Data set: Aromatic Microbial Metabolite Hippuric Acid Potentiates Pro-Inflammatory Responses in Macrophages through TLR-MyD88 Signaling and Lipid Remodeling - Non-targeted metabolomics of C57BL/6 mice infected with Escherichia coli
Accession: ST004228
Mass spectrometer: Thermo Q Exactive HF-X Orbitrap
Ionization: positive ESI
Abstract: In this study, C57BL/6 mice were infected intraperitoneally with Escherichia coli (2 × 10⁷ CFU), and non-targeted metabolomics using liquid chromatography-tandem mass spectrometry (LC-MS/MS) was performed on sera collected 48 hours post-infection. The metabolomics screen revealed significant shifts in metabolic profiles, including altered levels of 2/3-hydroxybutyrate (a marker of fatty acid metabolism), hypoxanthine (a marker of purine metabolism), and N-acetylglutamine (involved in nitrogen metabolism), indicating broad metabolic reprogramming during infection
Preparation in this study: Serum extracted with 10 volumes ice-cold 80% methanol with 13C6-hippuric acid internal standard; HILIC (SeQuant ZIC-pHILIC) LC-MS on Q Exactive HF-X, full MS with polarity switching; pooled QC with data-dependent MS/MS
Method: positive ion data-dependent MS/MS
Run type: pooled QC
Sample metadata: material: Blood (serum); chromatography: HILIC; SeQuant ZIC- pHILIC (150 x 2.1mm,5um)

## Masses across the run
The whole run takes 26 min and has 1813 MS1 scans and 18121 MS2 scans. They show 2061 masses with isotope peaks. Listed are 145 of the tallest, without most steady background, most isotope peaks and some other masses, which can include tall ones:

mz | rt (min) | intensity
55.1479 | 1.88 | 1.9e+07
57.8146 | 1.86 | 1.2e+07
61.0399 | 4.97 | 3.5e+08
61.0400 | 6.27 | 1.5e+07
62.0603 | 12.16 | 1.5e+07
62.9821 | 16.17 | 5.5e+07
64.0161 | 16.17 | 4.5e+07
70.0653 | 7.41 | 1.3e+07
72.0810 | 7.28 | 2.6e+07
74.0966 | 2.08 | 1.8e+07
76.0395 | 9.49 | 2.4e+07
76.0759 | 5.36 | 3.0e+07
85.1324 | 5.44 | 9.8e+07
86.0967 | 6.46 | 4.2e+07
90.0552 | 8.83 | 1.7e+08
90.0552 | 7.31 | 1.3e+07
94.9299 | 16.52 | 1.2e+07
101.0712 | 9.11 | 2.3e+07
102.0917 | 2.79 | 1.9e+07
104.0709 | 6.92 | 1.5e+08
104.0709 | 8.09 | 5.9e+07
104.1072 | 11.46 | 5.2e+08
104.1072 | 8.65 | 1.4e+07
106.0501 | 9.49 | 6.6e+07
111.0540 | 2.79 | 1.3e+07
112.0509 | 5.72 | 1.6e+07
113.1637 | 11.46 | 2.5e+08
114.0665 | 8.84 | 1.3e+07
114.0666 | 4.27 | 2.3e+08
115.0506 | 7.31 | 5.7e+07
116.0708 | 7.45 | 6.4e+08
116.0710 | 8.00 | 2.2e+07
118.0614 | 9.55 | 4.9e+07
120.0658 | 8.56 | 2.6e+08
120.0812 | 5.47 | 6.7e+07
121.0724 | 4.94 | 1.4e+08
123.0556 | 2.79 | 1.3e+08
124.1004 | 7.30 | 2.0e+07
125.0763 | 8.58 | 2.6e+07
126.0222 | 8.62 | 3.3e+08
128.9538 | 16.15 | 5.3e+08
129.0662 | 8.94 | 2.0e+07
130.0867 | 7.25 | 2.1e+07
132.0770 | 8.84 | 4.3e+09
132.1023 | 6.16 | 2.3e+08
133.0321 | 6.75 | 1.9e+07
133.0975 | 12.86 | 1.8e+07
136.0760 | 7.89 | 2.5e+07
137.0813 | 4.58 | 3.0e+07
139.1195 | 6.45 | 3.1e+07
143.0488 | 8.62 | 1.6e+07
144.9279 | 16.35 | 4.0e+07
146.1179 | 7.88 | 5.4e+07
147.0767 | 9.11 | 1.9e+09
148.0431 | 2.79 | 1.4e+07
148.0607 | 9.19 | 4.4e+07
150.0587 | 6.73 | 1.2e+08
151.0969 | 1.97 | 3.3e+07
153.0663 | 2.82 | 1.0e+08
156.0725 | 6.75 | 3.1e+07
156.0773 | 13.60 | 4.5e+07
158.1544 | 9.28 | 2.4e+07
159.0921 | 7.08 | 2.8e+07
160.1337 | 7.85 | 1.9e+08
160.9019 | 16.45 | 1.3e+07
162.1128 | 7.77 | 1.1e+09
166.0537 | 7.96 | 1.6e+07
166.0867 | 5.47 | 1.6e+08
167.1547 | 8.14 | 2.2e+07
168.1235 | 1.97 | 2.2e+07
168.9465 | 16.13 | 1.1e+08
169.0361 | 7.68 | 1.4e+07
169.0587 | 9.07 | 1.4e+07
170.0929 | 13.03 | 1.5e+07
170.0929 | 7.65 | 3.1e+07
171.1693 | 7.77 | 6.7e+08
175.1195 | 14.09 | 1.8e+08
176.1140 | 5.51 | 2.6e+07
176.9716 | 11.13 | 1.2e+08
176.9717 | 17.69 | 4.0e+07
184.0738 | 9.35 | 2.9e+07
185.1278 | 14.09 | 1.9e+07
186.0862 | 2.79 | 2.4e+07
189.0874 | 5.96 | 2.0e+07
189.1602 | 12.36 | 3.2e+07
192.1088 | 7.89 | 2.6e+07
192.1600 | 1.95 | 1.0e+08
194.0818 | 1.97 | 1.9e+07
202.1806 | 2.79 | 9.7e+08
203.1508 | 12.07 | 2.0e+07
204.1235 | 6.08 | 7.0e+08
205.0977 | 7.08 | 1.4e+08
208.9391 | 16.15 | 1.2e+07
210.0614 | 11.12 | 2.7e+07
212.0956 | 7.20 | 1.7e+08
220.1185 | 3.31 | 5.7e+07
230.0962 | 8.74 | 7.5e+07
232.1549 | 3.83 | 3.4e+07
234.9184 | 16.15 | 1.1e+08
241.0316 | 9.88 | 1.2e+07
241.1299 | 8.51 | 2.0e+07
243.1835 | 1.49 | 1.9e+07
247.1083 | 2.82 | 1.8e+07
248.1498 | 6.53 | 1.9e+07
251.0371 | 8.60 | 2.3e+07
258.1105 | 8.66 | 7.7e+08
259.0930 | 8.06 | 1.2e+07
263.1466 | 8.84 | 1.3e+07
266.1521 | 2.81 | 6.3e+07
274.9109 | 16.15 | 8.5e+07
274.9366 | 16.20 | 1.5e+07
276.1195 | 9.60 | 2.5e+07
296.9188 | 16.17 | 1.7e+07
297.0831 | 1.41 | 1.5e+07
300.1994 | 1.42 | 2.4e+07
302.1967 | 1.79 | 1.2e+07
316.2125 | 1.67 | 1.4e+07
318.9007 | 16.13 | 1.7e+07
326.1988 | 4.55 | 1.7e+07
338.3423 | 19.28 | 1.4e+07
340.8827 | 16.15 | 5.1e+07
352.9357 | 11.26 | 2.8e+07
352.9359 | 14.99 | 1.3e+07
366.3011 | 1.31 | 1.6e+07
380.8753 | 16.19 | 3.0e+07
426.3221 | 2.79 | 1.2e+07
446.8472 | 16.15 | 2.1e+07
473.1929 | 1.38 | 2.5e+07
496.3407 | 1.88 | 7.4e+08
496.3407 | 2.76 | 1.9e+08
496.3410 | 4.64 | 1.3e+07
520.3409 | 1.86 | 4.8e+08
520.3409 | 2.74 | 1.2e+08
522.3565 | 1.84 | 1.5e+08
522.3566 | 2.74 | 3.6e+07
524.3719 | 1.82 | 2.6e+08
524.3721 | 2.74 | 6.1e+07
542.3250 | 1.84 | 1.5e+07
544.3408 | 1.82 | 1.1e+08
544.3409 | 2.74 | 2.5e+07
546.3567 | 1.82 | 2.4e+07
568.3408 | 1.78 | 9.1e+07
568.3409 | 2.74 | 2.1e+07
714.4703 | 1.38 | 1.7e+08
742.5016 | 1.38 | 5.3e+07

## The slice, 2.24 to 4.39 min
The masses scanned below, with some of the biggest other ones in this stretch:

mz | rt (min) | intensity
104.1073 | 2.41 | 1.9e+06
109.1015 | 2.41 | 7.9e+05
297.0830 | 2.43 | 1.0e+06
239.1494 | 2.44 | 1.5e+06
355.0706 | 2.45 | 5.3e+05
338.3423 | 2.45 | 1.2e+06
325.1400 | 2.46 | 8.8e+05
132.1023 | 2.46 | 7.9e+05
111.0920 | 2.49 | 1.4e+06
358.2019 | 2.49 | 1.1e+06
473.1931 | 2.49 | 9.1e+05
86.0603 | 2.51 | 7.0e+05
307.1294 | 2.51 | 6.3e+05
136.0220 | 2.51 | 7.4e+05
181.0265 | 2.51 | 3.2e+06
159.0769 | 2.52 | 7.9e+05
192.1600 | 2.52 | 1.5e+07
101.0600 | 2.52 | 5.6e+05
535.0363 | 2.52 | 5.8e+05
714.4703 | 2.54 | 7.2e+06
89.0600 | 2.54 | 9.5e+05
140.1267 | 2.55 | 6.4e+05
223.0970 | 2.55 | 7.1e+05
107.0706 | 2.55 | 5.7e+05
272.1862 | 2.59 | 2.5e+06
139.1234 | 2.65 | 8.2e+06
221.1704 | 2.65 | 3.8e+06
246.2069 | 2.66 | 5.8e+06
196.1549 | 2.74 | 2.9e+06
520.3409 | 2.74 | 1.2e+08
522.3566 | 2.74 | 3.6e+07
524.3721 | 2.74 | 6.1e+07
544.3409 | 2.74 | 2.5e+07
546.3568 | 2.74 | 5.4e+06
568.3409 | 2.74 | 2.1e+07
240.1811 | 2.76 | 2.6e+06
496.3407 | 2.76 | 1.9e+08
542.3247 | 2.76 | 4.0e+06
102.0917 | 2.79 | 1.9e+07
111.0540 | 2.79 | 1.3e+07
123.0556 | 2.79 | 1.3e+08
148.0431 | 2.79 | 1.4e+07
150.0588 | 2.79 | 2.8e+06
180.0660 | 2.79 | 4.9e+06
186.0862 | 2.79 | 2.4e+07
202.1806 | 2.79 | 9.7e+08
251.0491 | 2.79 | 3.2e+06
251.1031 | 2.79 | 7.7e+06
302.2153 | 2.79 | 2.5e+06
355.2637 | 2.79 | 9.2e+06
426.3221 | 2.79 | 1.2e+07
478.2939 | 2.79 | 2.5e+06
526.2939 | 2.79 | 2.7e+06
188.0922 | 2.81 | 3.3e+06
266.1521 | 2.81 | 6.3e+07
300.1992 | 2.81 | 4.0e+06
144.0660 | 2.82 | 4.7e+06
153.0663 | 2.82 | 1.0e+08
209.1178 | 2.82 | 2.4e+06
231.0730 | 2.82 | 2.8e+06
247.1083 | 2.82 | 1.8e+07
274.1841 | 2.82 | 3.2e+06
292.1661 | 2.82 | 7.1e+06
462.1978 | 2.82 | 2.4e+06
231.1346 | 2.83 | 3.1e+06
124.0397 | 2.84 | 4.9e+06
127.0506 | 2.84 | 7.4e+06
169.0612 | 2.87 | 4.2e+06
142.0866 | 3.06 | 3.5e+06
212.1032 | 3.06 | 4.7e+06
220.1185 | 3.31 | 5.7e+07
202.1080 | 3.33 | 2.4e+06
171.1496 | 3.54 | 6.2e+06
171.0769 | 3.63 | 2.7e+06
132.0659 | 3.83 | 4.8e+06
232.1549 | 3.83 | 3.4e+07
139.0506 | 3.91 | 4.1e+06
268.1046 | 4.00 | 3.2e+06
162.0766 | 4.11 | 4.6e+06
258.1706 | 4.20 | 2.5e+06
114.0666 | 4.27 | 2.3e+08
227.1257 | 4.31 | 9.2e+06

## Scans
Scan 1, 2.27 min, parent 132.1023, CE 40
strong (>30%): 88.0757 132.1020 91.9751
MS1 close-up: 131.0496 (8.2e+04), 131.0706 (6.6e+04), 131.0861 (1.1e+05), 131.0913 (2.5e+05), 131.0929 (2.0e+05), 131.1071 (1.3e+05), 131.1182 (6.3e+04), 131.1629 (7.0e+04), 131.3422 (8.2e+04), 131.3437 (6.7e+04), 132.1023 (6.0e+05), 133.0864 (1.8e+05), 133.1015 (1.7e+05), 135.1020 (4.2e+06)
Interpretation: C6H14NO2+; most likely C6H13NO2 as [M+H]+. No structure assigned. This scan alone may not settle the call.
Fragment ions:
  132.1020 precursor
  88.0757 C4H10NO+ (C2H4O lost)
Chance of each structure for C6H13NO2 [M+H]+:
  31% 4-(2-Hydroxyethyl)morpholine, OCCN1CCOCC1
  69% other

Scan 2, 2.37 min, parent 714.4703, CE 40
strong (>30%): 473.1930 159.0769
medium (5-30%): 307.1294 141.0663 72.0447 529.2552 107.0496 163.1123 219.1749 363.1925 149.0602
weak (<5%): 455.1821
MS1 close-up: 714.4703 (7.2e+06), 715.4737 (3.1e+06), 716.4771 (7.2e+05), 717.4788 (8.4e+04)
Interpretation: [M+NH4]+ of C40H60N2O8, probably Antioxidant 697, CC(C)(C)c1cc(CCC(=O)OCCNC(=O)C(=O)NCCOC(=O)CCc2cc(C(C)(C)C)c(O)c(C(C)(C)C)c2)cc(C(C)(C)C)c1O. Likely class: Carboxylic acids and derivatives.
Fragment ions:
  529.2552 C28H37N2O8+ (C12H27N lost)
  473.1930 C24H29N2O8+
  363.1925 C19H27N2O5+
  307.1294 C15H19N2O5+
  219.1749 C15H23O+ (piece *Cc1cc(C(C)(C)C)c(O)c(C(C)(C)C)c1)
  163.1123 C11H15O+
  159.0769 C6H11N2O3+
  149.0602 C9H9O2+
  141.0663 C6H9N2O2+
  107.0496 C7H7O+ hydroxybenzyl
  72.0447 C3H6NO+
Chance of each structure for C40H60N2O8 [M+NH4]+:
  87% Antioxidant 697, CC(C)(C)c1cc(CCC(=O)OCCNC(=O)C(=O)NCCOC(=O)CCc2cc(C(C)(C)C)c(O)c(C(C)(C)C)c2)cc(C(C)(C)C)c1O
  13% other

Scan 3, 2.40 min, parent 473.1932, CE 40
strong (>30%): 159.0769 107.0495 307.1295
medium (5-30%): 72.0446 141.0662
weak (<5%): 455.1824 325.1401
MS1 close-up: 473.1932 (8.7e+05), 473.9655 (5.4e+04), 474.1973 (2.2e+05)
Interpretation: Best ion formula, uncertain: C24H29N2O8+.
Fragment ions:
  455.1824 C24H27N2O7+ (H2O lost)
  307.1295 C15H19N2O5+ (C9H10O3 lost)
  159.0769 C6H11N2O3+
  141.0662 C6H9N2O2+
  107.0495 C7H7O+
  72.0446 C3H6NO+

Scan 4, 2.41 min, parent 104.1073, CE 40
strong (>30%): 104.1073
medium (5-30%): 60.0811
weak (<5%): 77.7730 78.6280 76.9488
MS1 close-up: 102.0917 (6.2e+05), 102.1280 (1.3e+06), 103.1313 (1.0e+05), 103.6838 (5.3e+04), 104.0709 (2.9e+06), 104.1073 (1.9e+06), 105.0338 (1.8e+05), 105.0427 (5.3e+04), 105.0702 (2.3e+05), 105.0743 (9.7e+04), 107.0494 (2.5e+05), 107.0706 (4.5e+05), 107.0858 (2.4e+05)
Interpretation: [M]+ of C5H14NO, probably Choline, C[N+](C)(C)CCO. Likely class: Organonitrogen compounds. This scan alone may not settle the call. The spectrum may be mixed.
Fragment ions:
  104.1073 precursor
  60.0811 C3H10N+ protonated trimethylamine
Chance of each structure for C5H14NO [M]+:
  87% Choline, C[N+](C)(C)CCO
  13% other

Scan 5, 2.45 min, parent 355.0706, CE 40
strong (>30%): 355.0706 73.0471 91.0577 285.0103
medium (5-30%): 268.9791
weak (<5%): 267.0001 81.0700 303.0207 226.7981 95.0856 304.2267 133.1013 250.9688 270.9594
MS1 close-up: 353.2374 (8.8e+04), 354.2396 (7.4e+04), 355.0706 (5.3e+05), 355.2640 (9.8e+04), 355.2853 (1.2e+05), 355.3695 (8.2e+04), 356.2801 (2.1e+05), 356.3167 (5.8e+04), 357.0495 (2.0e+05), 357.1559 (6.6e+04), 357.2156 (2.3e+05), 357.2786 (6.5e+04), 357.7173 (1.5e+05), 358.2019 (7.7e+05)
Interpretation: Likely siloxane background ion.

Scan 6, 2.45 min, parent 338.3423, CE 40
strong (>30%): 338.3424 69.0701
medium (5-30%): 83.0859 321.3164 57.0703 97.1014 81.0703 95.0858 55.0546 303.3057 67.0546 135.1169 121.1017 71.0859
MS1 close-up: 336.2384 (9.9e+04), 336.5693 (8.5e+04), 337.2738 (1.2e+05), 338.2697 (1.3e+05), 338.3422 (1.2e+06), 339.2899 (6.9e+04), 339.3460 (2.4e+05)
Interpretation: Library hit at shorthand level: FA 22:1 amide | C22H43NO | [M+H]+.
Fragment ions:
  338.3424 precursor
  321.3164 C22H41O+ (NH3 lost)
  303.3057 C22H39+ (H2O + NH3 lost)
  135.1169 C10H15+
  121.1017 C9H13+
  97.1014 C7H13+
  95.0858 C7H11+
  83.0859 C6H11+
  81.0703 C6H9+
  71.0859 C5H11+
  69.0701 C5H9+
  67.0546 C5H7+
  57.0703 C4H9+
  55.0546 C4H7+

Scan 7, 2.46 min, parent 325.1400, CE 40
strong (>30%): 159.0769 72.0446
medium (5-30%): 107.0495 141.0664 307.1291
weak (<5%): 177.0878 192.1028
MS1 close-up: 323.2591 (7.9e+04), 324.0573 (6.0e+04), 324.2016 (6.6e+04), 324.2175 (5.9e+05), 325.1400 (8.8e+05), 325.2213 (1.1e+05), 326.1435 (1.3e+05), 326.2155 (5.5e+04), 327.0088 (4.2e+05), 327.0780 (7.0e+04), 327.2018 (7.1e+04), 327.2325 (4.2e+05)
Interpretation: Best ion formula, uncertain: C15H21N2O6+.
Fragment ions:
  307.1291 C15H19N2O5+ (H2O lost)
  159.0769 C6H11N2O3+ (C9H10O3 lost)
  141.0664 C6H9N2O2+ (C9H12O4 lost)
  107.0495 C7H7O+
  72.0446 C3H6NO+

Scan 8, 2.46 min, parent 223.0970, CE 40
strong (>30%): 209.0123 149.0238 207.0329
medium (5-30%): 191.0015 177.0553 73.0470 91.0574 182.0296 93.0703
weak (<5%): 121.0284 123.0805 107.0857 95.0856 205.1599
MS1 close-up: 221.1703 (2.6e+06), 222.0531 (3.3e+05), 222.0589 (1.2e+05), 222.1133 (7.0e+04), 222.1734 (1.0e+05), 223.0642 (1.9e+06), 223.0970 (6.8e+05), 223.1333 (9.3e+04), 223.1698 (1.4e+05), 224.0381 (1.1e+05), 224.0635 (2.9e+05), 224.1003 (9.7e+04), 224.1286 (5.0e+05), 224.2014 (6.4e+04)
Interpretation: Ion formula C12H15O4+; adduct and structure open. The spectrum may be mixed.

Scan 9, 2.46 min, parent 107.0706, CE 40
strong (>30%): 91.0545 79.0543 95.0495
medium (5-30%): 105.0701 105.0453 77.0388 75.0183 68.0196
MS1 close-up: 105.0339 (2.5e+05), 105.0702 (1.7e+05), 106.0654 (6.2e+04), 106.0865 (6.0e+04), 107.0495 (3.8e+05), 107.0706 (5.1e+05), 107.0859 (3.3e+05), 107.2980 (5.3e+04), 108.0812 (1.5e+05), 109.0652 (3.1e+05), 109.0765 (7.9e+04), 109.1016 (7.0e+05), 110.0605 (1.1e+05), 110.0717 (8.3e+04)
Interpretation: Best ion formula, uncertain: C4H11O3+. The call may need more than this one scan. The spectrum may be mixed.

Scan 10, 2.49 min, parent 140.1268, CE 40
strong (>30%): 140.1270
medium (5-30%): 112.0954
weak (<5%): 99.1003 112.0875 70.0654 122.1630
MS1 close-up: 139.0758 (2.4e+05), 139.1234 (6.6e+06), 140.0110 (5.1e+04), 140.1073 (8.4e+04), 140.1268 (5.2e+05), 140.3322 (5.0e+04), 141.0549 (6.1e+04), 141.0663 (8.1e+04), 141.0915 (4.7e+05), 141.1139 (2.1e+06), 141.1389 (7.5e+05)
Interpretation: Ion formula C8H15N2+; adduct and structure open. What was isolated is the M+1 isotope of that ion.

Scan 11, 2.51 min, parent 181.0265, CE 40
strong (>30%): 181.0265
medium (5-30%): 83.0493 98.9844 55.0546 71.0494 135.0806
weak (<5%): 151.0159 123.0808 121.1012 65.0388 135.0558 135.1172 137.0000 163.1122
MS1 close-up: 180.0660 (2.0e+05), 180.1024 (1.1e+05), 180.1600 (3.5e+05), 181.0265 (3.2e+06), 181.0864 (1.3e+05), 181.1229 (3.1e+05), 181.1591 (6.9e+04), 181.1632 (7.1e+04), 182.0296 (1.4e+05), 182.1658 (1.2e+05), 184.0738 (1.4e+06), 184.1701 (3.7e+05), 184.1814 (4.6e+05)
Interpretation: Ion formula C5H10O5P+; adduct and structure open.
Fragment ions:
  181.0265 precursor
  151.0159 C4H8O4P+ (CH2O lost)
  137.0000 C3H6O4P+ (C2H4O lost)
  98.9844 H4O4P+ (C5H6O lost)
  83.0493 C5H7O+ (H3PO4 lost)
  71.0494 C4H7O+ (CH3O4P lost)
  65.0388 C5H5+
  55.0546 C4H7+ (CH3O5P lost)
Chance of each structure for C5H9O5P [M+H]+:
  31% O=P12OCC(CO)(CO1)CO2
  6% O=P1(O)OCC2(COC2)CO1 (in silico)
  63% other

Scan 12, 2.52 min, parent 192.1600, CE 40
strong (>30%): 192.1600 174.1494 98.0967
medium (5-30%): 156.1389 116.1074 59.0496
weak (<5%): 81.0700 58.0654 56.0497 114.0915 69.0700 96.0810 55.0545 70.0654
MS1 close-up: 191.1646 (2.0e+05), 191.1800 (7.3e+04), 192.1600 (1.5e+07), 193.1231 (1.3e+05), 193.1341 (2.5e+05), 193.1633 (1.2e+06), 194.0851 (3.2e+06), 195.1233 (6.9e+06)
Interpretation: Level 2: Triisopropanolamine | C9H21NO3 | [M+H]+ | CC(O)CN(CC(C)O)CC(C)O Regioisomers cannot be ruled out by MS2.
Fragment ions:
  192.1600 precursor
  174.1494 C9H20NO2+ (H2O lost)
  156.1389 C9H18NO+ (2 H2O lost)
  116.1074 C6H14NO+ (C3H8O2 lost)
  114.0915 C6H12NO+
  98.0967 C6H12N+
  96.0810 C6H10N+
  81.0700 C6H9+
  59.0496 C3H7O+ (C6H15NO2 lost)

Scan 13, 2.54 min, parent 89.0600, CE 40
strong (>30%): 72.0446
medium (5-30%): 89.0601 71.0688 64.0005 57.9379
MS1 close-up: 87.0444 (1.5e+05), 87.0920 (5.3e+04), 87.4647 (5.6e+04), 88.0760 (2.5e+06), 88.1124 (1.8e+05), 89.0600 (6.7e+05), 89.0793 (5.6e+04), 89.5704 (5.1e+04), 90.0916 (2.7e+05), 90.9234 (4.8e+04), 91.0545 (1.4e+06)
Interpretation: Best ion formula, uncertain: C4H9O2+. May be an in-source fragment.

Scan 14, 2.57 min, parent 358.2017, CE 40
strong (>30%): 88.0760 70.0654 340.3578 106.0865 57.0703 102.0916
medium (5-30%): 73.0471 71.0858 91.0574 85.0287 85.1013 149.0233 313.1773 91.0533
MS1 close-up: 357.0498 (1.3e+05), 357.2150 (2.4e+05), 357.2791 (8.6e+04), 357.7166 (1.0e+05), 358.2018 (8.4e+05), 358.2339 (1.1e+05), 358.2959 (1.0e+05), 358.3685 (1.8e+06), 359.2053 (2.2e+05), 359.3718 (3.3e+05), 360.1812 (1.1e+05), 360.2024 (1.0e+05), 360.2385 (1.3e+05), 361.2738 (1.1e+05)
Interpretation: Best ion formula, uncertain: C21H28NO4+. The spectrum may be mixed.
Fragment ions:
  149.0233 C8H5O3+
  106.0865 C4H12NO2+
  102.0916 C5H12NO+
  88.0760 C4H10NO+
  85.1013 C6H13+
  85.0287 C4H5O2+
  71.0858 C5H11+
  70.0654 C4H8N+
  57.0703 C4H9+
Chance of each structure for C21H24O4 [M+NH4]+:
  23% Bisphenol A diglycidyl ether, CC(C)(c1ccc(OCC2CO2)cc1)c1ccc(OCC2CO2)cc1
  77% other

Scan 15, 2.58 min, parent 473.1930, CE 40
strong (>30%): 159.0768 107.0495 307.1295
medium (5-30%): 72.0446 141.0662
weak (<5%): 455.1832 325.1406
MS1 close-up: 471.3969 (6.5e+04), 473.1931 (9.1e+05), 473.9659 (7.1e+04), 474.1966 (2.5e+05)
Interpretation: Best ion formula, uncertain: C24H29N2O8+.
Fragment ions:
  455.1832 C24H27N2O7+ (H2O lost)
  307.1295 C15H19N2O5+ (C9H10O3 lost)
  159.0768 C6H11N2O3+
  141.0662 C6H9N2O2+
  107.0495 C7H7O+
  72.0446 C3H6NO+

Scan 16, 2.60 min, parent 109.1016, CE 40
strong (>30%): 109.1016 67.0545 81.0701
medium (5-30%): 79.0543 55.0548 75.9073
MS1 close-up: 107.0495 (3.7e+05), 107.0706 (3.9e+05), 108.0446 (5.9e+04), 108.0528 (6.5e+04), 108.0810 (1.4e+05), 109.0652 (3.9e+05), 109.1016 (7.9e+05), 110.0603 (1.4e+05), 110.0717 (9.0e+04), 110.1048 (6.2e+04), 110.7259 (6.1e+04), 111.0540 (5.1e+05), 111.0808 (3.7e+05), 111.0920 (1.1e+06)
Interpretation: Ion formula C8H13+; adduct and structure open.
Fragment ions:
  109.1016 precursor
  81.0701 C6H9+ (C2H4 lost)
  79.0543 C6H7+ (C2H6 lost)
  67.0545 C5H7+ (C3H6 lost)
  55.0548 C4H7+ (C4H6 lost)

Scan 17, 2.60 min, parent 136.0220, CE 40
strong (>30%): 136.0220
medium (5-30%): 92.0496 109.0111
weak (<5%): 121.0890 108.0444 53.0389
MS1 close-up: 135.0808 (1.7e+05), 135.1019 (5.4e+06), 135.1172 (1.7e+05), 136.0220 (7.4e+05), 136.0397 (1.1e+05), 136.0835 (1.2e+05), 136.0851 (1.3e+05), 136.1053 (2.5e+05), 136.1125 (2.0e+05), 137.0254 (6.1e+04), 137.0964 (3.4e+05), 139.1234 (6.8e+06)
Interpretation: [M+H]+ of C7H5NS; best candidate, uncertain: Benzothiazole, c1ccc2scnc2c1. Likely class: Benzothiazoles. The spectrum may be mixed.
Fragment ions:
  136.0220 precursor
  109.0111 C6H5S+ (HCN lost)
  92.0496 C6H6N+ (CS lost)
Chance of each structure for C7H5NS [M+H]+:
  60% Benzothiazole, c1ccc2scnc2c1
  4% thieno[2,3-b]pyridine, c1cnc2sccc2c1
  36% other

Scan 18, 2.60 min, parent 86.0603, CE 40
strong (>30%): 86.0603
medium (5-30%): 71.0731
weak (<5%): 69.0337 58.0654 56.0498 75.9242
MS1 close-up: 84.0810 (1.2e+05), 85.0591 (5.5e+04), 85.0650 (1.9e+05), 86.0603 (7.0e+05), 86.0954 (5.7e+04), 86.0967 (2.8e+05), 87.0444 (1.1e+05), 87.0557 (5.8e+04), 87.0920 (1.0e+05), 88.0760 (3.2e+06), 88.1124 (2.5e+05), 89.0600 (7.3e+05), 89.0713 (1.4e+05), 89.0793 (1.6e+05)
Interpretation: C4H8NO+; most likely C4H7NO as [M+H]+. No structure assigned.

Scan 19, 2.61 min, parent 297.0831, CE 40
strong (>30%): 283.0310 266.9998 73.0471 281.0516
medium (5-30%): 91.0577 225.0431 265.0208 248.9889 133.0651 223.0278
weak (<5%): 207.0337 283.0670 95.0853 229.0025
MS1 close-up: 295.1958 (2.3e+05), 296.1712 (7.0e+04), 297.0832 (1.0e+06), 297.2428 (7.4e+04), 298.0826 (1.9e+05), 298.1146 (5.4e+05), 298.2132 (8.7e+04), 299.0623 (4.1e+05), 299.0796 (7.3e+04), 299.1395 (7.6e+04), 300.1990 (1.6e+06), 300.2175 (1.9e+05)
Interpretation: Probably not a sample metabolite as such: iron adduct ion, FeC10H25O4S+.

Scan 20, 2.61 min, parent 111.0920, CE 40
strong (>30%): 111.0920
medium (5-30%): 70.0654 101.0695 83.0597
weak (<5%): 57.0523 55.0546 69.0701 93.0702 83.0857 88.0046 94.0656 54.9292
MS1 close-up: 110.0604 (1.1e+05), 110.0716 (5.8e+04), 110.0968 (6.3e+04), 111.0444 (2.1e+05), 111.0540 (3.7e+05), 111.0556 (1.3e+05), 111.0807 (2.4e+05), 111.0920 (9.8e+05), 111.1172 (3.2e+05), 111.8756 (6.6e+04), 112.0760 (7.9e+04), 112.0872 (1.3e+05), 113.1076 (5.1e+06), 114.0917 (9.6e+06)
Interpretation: Ion formula C6H11N2+; adduct and structure open.
Fragment ions:
  111.0920 precursor
  94.0656 C6H8N+ (NH3 lost)
  83.0597 C4H7N2+ (C2H4 lost)
  70.0654 C4H8N+ (C2H3N lost)
  69.0701 C5H9+ (CH2N2 lost)
  55.0546 C4H7+ (C2H4N2 lost)

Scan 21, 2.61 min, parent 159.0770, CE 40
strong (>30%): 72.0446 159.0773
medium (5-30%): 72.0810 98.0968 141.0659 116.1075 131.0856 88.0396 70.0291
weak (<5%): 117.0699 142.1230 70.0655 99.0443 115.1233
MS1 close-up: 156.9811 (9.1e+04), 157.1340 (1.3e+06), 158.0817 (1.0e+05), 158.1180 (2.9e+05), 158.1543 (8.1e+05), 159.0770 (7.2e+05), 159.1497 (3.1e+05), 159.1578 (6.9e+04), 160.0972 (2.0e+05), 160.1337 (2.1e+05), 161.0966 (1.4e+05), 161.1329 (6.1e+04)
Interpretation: Ion formula C6H11N2O3+; adduct and structure open.
Fragment ions:
  159.0773 precursor
  141.0659 C6H9N2O2+ (H2O lost)
  88.0396 C3H6NO2+ (C3H5NO lost)
  72.0810 C4H10N+ (C2HNO3 lost)
  72.0446 C3H6NO+ (C3H5NO2 lost)
  70.0655 C4H8N+ (C2H3NO3 lost)
  70.0291 C3H4NO+ (C3H7NO2 lost)

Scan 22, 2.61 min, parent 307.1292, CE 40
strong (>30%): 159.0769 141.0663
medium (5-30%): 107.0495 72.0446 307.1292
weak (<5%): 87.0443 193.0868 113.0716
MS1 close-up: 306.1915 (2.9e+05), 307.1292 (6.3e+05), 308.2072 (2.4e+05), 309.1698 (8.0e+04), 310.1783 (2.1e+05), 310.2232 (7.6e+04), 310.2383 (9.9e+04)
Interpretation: Best ion formula, uncertain: C15H19N2O5+. Another ion of the same compound would help confirm this.
Fragment ions:
  307.1292 precursor
  193.0868 C11H13O3+ (C4H6N2O2 lost)
  159.0769 C6H11N2O3+ (C9H8O2 lost)
  141.0663 C6H9N2O2+ (C9H10O3 lost)
  107.0495 C7H7O+
  87.0443 C4H7O2+
  72.0446 C3H6NO+

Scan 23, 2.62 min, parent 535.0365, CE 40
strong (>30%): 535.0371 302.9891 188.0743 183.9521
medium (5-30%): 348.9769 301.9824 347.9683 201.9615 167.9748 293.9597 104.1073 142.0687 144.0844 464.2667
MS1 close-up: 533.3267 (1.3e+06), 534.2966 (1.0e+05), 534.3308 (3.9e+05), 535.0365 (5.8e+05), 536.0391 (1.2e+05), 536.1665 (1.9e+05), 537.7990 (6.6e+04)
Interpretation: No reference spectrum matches. No confident formula. By mass alone: 104.1073 C5H14NO+.

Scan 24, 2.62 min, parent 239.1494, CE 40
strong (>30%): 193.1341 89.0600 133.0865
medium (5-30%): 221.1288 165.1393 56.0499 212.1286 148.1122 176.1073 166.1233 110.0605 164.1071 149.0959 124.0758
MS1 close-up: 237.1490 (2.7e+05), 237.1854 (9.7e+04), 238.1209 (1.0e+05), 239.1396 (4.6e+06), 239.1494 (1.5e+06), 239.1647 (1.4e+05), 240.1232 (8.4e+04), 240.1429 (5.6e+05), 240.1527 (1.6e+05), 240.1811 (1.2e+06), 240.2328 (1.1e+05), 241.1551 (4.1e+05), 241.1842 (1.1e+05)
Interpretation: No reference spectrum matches. No confident formula. By mass alone: 166.1233 C10H16NO+, 165.1393 C10H17N2+, 164.1071 C10H14NO+, 133.0865 C6H13O3+, 124.0758 C7H10NO+, 110.0605 C6H8NO+, 89.0600 C4H9O2+, 56.0499 C3H6N+. Often a marker: 133.0865 (polyethylene glycol unit), 89.0600 (polyethylene glycol unit); isomers are possible. The spectrum may be mixed.

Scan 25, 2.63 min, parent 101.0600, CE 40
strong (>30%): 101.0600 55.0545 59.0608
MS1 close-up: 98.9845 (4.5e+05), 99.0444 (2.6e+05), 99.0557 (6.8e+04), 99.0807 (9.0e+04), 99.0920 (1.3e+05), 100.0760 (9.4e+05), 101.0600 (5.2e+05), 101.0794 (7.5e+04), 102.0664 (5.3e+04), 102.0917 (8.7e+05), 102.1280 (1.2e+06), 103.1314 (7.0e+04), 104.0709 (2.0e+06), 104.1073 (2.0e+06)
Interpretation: Ion formula C5H9O2+; adduct and structure open. May be an in-source fragment.
Fragment ions:
  101.0600 precursor
  55.0545 C4H7+ (CH2O2 lost)

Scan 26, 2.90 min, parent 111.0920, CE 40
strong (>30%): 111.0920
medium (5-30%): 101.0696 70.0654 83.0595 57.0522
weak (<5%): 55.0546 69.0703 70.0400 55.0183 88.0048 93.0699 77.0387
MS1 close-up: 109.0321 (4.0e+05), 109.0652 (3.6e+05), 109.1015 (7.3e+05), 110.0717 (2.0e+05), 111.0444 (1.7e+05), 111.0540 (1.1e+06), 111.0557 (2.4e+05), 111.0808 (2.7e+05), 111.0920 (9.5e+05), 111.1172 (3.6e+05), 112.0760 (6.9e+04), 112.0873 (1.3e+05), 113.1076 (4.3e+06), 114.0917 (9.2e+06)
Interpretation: Ion formula C6H11N2+; adduct and structure open. The spectrum may be mixed.

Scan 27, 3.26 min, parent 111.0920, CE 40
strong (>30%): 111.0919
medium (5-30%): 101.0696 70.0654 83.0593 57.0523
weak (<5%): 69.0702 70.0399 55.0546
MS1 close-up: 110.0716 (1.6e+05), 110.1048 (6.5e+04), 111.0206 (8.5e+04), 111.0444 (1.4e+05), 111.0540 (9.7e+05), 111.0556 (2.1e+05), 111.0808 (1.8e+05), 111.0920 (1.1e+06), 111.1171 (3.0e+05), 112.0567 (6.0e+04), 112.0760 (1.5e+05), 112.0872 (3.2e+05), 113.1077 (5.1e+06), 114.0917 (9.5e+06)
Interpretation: Ion formula C6H11N2+; adduct and structure open. The spectrum may be mixed.

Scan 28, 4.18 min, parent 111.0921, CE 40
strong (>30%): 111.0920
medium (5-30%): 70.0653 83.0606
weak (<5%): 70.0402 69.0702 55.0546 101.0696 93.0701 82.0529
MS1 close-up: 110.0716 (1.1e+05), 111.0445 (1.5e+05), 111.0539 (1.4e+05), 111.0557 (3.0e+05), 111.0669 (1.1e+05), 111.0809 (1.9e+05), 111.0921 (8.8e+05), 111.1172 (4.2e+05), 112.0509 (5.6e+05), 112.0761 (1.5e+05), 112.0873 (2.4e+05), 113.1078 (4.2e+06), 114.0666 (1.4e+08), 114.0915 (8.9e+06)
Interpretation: Ion formula C6H11N2+; adduct and structure open.
Fragment ions:
  111.0920 precursor
  83.0606 C4H7N2+ (C2H4 lost)
  70.0653 C4H8N+ (C2H3N lost)
  69.0702 C5H9+ (CH2N2 lost)
  55.0546 C4H7+ (C2H4N2 lost)

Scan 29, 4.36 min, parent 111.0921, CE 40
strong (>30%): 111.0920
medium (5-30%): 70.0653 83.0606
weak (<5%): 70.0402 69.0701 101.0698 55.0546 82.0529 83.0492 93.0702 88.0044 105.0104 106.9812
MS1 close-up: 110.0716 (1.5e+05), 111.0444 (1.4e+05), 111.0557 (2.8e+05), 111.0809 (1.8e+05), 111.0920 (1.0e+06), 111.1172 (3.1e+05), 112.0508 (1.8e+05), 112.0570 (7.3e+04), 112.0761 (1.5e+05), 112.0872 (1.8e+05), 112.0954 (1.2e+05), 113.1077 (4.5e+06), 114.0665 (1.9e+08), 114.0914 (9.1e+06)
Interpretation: Ion formula C6H11N2+; adduct and structure open.
Fragment ions:
  111.0920 precursor
  83.0606 C4H7N2+ (C2H4 lost)
  70.0653 C4H8N+ (C2H3N lost)
  69.0701 C5H9+ (CH2N2 lost)
  55.0546 C4H7+ (C2H4N2 lost)

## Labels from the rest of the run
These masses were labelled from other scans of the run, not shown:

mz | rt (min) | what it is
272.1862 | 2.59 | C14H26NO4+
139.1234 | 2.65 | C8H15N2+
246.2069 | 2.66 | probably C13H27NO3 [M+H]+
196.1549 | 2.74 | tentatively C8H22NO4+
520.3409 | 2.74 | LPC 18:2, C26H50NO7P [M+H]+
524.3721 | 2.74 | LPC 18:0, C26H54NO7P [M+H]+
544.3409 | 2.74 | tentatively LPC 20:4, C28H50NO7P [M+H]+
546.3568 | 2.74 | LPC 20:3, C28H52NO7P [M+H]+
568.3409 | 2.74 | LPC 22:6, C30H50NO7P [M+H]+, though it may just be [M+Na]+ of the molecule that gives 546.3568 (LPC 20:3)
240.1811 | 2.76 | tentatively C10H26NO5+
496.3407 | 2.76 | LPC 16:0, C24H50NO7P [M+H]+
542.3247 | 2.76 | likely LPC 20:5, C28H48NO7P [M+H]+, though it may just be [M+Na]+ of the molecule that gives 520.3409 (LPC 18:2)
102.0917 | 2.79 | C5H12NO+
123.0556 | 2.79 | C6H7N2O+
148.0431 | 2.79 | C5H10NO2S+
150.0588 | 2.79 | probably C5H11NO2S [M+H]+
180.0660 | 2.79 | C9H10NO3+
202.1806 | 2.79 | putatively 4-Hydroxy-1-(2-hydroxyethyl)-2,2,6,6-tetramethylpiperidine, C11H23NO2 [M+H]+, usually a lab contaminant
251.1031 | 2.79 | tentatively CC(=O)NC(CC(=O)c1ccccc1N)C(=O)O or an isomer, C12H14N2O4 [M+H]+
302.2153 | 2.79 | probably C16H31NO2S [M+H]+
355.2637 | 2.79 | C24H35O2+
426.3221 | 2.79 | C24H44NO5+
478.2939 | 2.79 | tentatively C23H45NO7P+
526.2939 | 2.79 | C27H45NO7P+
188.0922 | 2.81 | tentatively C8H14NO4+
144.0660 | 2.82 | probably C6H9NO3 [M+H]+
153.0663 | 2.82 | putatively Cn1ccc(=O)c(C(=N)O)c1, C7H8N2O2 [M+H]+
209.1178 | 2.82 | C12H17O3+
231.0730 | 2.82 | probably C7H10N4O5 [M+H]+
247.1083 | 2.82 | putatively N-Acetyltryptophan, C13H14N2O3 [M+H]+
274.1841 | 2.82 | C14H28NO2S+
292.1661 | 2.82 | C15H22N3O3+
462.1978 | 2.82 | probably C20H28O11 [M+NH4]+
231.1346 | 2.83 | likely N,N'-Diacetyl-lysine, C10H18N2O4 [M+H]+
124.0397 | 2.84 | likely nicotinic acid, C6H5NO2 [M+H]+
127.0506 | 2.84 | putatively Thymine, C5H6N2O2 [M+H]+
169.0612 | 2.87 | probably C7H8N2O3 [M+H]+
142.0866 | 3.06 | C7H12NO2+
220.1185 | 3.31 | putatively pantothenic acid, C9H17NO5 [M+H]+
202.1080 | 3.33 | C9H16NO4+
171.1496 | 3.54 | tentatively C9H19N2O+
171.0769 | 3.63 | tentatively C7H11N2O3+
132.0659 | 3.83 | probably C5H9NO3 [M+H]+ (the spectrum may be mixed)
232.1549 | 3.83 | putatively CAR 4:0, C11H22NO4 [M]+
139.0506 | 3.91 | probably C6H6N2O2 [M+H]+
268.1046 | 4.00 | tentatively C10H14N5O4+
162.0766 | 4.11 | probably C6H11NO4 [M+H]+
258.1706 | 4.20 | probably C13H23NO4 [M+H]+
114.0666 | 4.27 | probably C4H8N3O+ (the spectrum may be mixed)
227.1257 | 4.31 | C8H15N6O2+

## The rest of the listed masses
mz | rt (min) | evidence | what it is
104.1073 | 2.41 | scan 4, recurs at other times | likely Choline, C5H14NO [M]+ (the spectrum may be mixed) (perhaps background, or a peak's tail)
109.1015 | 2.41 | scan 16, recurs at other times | C8H13+ (perhaps background, or a peak's tail)
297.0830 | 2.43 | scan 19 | probably an iron adduct ion
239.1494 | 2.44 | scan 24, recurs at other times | unassigned (perhaps background, or a peak's tail)
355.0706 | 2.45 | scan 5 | probably a siloxane background ion
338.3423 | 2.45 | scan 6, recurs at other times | putatively FA 22:1 amide, C22H43NO [M+H]+, usually a lab contaminant (perhaps background, or a peak's tail)
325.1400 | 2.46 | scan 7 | tentatively C15H21N2O6+
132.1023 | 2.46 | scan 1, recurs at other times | probably C6H13NO2 [M+H]+ (perhaps background, or a peak's tail)
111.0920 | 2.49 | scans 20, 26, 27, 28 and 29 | C6H11N2+
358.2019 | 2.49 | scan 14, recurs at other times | tentatively C21H28NO4+ (the spectrum may be mixed) (perhaps background, or a peak's tail)
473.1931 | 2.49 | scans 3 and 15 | tentatively C24H29N2O8+
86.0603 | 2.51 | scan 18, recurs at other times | probably C4H7NO [M+H]+ (perhaps background, or a peak's tail)
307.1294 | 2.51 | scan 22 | tentatively C15H19N2O5+
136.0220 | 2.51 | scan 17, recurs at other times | tentatively Benzothiazole, C7H5NS [M+H]+ (the spectrum may be mixed), usually a lab contaminant (perhaps background, or a peak's tail)
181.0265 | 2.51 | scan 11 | C5H10O5P+
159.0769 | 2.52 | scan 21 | C6H11N2O3+
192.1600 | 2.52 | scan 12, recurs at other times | putatively Triisopropanolamine, C9H21NO3 [M+H]+, usually a lab contaminant (perhaps background, or a peak's tail)
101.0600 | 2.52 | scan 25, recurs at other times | C5H9O2+ (perhaps background, or a peak's tail)
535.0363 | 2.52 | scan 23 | unassigned
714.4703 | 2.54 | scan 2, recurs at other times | likely Antioxidant 697, C40H60N2O8 [M+NH4]+, usually a lab contaminant (perhaps background, or a peak's tail)
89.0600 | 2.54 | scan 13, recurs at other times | tentatively C4H9O2+ (perhaps background, or a peak's tail)
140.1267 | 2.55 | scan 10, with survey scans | probably an isotope peak of 139.1234
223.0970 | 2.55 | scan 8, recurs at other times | probably C12H15O4+ (the spectrum may be mixed) (perhaps background, or a peak's tail)
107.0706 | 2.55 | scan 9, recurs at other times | tentatively C4H11O3+ (the spectrum may be mixed) (perhaps background, or a peak's tail)
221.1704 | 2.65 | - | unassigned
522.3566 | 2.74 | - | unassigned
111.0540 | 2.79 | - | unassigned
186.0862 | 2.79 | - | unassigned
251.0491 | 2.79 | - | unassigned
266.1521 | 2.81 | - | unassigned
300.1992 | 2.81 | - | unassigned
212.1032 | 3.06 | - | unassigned